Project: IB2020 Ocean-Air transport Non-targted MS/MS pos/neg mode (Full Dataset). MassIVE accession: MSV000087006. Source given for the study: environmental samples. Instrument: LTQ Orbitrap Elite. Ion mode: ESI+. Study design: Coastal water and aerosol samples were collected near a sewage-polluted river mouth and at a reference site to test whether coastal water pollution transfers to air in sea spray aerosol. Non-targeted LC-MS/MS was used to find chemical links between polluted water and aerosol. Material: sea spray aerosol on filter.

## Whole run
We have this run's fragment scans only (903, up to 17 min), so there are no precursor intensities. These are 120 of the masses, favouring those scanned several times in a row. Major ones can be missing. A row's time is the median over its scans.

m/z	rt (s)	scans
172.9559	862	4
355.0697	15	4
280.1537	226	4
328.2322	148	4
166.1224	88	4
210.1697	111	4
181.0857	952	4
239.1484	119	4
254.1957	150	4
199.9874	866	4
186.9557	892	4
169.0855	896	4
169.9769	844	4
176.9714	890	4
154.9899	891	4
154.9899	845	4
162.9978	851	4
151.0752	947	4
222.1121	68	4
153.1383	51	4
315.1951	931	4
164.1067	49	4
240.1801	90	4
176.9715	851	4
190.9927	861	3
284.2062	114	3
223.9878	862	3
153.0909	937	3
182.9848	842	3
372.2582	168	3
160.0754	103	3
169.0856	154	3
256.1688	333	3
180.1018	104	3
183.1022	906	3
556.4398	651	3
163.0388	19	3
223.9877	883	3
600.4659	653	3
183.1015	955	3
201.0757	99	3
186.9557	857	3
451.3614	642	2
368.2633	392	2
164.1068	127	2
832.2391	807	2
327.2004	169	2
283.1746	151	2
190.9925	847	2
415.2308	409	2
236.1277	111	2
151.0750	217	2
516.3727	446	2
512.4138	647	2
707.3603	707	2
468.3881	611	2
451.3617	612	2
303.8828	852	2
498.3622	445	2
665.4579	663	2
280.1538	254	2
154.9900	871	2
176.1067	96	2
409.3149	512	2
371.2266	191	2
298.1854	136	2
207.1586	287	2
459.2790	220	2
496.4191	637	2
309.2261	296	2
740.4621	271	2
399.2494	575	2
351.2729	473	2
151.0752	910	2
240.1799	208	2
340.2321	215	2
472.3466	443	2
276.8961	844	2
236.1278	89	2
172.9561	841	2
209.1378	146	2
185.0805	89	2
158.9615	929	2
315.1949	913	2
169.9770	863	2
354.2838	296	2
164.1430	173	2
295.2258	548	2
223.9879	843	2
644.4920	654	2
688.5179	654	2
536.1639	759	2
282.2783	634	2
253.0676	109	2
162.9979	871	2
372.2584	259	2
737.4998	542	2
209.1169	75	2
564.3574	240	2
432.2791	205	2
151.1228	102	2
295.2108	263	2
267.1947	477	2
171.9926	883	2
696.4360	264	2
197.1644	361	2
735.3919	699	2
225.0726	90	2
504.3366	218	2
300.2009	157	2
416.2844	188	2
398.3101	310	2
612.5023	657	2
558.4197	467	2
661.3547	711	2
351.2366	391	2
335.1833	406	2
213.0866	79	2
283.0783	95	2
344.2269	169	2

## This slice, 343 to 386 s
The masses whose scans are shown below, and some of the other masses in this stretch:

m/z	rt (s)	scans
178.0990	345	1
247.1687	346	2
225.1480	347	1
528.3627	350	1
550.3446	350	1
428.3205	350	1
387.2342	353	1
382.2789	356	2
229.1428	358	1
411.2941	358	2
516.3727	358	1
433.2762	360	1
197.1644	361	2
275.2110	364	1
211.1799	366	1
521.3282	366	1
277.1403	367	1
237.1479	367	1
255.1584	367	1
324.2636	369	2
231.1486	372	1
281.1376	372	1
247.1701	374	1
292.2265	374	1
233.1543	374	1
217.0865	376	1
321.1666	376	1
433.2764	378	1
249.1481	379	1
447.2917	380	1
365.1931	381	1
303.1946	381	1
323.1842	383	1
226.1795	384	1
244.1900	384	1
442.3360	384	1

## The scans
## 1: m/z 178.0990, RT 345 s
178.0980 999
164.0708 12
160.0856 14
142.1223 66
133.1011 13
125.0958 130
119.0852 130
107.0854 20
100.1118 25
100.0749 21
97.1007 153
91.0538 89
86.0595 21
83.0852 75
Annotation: The ion is C8H17ClNO+. This scan alone may not settle the call.

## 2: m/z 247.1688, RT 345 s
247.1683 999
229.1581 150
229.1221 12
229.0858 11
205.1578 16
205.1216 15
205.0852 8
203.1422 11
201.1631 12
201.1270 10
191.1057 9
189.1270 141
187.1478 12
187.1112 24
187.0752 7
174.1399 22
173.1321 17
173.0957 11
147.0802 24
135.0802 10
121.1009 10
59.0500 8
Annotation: The ion is C16H23O2+.

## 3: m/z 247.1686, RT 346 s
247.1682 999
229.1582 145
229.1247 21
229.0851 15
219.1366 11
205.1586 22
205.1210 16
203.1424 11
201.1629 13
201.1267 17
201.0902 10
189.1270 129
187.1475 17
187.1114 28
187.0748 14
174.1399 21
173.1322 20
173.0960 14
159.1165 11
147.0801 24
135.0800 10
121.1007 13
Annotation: The ion is C16H23O2+.

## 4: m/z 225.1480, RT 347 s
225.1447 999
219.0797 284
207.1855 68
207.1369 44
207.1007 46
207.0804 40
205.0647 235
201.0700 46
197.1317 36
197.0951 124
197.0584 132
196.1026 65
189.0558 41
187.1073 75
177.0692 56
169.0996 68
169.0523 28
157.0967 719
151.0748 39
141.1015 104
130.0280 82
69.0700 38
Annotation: The ion is C13H21O3+. This scan alone may not settle the call.

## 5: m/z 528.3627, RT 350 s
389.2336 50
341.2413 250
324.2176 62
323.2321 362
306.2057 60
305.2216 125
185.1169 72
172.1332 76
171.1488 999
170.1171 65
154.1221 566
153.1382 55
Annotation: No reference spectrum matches. Candidate ion formulas, none certain: C27H50N3O7+ 0.39. By mass alone: 172.1332 C9H18NO2+, 171.1488 C9H19N2O+, 170.1171 C9H16NO2+, 154.1221 C9H16NO+, 153.1382 C9H17N2+.

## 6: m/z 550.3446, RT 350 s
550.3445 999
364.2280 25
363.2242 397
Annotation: Ion formula probably C27H49N3NaO7+.

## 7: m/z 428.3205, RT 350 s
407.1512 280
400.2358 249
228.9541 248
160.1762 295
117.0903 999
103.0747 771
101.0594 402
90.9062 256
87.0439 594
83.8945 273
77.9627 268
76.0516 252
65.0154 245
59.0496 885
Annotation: Ion C20H46NO8+, likely [M+NH4]+ of C20H42O8; structure open. This scan alone may not settle the call.
Ranked candidates for C20H42O8 [M+NH4]+:
  0.10 CC(O)COC(C)COC(C)COC(C)COC(C)COC(C)COCCO (in silico)
  0.06 CC(CO)OCC(C)OCC(C)OCC(C)OCC(C)OCC(C)OCCO (in silico)
  0.84 not listed

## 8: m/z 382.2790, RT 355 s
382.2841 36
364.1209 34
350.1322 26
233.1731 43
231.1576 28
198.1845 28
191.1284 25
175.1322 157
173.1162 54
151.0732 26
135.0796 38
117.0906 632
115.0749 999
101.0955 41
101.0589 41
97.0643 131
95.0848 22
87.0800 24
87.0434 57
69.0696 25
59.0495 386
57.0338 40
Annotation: Ion C18H40NO7+, likely [M+NH4]+ of C18H36O7; structure open. Class: Organooxygen compounds.

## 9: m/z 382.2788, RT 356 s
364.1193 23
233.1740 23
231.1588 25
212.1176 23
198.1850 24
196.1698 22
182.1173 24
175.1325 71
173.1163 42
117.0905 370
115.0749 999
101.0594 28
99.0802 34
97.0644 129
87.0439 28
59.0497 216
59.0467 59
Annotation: Ion C18H40NO7+, likely [M+NH4]+ of C18H36O7; structure open. Class: Organooxygen compounds.
Ranked candidates for C18H36O7 [M+NH4]+:
  0.07 CC(O)COC(C)COC(C)COC(C)COC(C)COCC1CO1 (in silico)
  0.04 CC(O)COC(C)COCC(C)OCC(C)OCC1COC(C)(C)O1
  0.03 CC(=O)COCC(C)OCC(C)OCC(C)OCC(C)OCC(C)O (in silico)
  0.86 not listed

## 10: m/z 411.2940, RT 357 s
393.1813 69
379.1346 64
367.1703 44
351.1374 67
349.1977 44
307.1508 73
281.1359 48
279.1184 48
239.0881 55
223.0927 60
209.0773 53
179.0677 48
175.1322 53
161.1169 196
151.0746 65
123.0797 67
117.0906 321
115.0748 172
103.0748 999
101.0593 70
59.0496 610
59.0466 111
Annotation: Ion C20H43O8+, likely [M+H]+ of C20H42O8; structure open.

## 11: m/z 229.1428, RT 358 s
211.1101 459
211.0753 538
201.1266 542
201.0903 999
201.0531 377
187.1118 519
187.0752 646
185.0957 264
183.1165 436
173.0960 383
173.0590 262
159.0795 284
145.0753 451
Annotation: The ion is C12H21O4+. This scan alone may not settle the call.

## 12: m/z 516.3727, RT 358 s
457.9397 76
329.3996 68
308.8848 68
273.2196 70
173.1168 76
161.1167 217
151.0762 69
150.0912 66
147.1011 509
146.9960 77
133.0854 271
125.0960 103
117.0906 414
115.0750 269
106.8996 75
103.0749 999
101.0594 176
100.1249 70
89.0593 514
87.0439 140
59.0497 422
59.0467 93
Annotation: Ion C24H54NO10+, likely [M+NH4]+ of C24H50O10; structure open. Class: Organooxygen compounds.

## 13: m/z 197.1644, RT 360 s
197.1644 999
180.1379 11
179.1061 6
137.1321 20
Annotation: The ion is C11H21N2O+.

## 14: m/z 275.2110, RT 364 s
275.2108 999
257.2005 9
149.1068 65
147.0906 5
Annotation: Ion C17H27N2O+, likely [M+H]+ of C17H26N2O; structure open.

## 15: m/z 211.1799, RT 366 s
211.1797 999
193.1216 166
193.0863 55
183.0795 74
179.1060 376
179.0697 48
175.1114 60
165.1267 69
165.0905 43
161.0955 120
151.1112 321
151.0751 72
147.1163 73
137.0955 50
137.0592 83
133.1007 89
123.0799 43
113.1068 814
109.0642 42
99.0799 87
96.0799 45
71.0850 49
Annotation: Ion C12H23N2O+, likely [M+H]+ of C12H22N2O; structure open.
Ranked candidates for C12H22N2O [M+H]+:
  0.28 N-(5-cyanopentyl)hexanamide, CCCCCC(=O)NCCCCCC#N
  0.05 CC(C)(C)CC(=O)N1CCC2CNCC21
  0.67 not listed

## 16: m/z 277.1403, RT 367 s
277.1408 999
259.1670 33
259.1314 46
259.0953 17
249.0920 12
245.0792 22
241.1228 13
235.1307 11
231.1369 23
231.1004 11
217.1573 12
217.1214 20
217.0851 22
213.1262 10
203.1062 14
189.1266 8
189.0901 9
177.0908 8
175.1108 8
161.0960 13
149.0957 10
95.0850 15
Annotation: Ion formula probably C14H22NaO4+. This scan alone may not settle the call.

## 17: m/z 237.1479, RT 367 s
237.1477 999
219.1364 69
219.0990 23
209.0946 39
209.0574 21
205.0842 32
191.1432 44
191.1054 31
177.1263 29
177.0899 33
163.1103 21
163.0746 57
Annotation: Ion C14H21O3+, likely [M+H]+ of C14H20O3; structure open.

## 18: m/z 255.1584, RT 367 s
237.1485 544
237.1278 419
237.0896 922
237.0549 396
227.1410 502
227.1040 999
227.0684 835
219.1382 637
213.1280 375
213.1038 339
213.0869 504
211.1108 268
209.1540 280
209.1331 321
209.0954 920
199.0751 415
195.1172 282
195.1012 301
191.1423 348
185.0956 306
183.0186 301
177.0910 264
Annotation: The ion is C14H23O4+. This scan alone may not settle the call.

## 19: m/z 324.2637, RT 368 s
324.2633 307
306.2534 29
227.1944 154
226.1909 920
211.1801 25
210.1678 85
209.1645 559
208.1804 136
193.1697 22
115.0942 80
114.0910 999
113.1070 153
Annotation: Ion C18H34N3O2+, likely [M+H]+ of C18H33N3O2; structure open.
Ranked candidates for C18H33N3O2 [M+H]+:
  0.10 CCCCCC(=O)NCCCCCC(=O)NCCCCCC#N (in silico)
  0.90 not listed

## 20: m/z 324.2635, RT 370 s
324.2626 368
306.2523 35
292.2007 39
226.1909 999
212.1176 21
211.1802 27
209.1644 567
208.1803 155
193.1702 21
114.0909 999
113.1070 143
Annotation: Ion C18H34N3O2+, likely [M+H]+ of C18H33N3O2; structure open.
Ranked candidates for C18H33N3O2 [M+H]+:
  0.10 CCCCCC(=O)NCCCCCC(=O)NCCCCCC#N (in silico)
  0.90 not listed

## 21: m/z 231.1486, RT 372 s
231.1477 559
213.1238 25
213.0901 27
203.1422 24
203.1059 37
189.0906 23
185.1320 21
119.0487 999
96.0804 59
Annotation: Ion C14H19N2O+, likely [M+H]+ of C14H18N2O; structure open.

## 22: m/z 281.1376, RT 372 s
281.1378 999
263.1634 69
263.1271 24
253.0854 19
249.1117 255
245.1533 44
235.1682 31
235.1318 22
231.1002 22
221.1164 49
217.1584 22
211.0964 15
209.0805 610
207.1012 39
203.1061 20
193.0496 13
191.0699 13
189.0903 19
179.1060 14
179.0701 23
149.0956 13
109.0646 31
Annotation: The ion is C15H21O5+.

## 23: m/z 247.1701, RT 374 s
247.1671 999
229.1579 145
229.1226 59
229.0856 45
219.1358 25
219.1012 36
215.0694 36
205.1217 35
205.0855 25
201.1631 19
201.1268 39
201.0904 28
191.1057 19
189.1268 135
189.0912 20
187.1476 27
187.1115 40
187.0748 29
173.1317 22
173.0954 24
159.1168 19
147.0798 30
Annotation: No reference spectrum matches. No confident formula. By mass alone: 173.1317 C13H17+, 159.1168 C12H15+.

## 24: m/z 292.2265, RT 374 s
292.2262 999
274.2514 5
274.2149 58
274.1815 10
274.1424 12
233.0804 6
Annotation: The ion is C18H30NO2+.
Ranked candidates:
  0.07 CC12CCC3C(CCC4C(=O)NCCC43C)C1CCC2O as [M+H]+
  0.04 CC12CCC3C(CCC4NC(=O)CCC43C)C1CCC2O as [M+H]+
  0.03 CC12CCC3C(CCC45CC34CCC5=O)C1CCC2O as [M+NH4]+
  0.86 not listed

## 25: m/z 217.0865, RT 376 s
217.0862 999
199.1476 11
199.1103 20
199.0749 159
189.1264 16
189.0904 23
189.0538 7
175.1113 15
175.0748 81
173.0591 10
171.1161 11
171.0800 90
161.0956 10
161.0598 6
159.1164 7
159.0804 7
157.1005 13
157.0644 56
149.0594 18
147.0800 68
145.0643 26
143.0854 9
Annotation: Ion C13H13O3+, likely [M+H]+ of C13H12O3; structure open.

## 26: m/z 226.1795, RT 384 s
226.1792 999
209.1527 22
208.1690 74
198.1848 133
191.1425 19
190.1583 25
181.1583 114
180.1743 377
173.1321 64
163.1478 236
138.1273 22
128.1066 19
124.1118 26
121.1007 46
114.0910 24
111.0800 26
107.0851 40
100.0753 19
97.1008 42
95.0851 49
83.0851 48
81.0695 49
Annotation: The ion is C13H24NO2+.

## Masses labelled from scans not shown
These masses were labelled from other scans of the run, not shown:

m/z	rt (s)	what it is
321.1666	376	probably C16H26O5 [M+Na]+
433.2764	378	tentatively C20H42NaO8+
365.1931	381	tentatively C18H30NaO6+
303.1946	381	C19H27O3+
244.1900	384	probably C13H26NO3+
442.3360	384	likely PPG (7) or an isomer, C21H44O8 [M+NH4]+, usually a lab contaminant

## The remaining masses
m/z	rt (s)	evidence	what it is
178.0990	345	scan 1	probably C8H17ClNO+
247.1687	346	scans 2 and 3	C16H23O2+
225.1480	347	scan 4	probably C13H21O3+
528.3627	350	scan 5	no label
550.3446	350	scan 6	tentatively C27H49N3NaO7+
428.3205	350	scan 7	probably C20H42O8 [M+NH4]+
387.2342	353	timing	probably [M+Na]+ of the molecule that gives 382.2789 (C18H36O7)
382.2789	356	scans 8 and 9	probably C18H36O7 [M+NH4]+
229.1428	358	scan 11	probably C12H21O4+
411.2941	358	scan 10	probably C20H42O8 [M+H]+
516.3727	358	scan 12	probably C24H50O10 [M+NH4]+
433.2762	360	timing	probably [M+Na]+ of the molecule that gives 411.2941 (C20H42O8)
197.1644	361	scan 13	C11H21N2O+
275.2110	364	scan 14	probably C17H26N2O [M+H]+
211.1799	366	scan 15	probably C12H22N2O [M+H]+
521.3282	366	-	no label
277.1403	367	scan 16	tentatively C14H22NaO4+
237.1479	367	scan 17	probably C14H20O3 [M+H]+
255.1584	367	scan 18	probably C14H23O4+
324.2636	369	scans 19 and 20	probably C18H33N3O2 [M+H]+
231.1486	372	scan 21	probably C14H18N2O [M+H]+
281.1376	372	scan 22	C15H21O5+
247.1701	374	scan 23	no label
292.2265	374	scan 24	C18H30NO2+
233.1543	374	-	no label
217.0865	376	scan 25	probably C13H12O3 [M+H]+
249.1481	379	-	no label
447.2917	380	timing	probably [M+Na]+ of the molecule that gives 442.3360 (likely PPG (7) or an isomer), usually a lab contaminant
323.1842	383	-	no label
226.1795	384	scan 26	C13H24NO2+

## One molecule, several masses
- At 356 s, 2 masses probably come from one molecule, C18H36O7: 382.2789 [M+NH4]+ and 387.2342 [M+Na]+.
- At 358 s, 2 masses probably come from one molecule, C20H42O8: 411.2941 [M+H]+ and 433.2762 [M+Na]+.
- At 384 s, 2 masses probably come from one molecule, likely PPG (7) or an isomer (C21H44O8), usually a lab contaminant: 442.3360 [M+NH4]+ and 447.2917 [M+Na]+.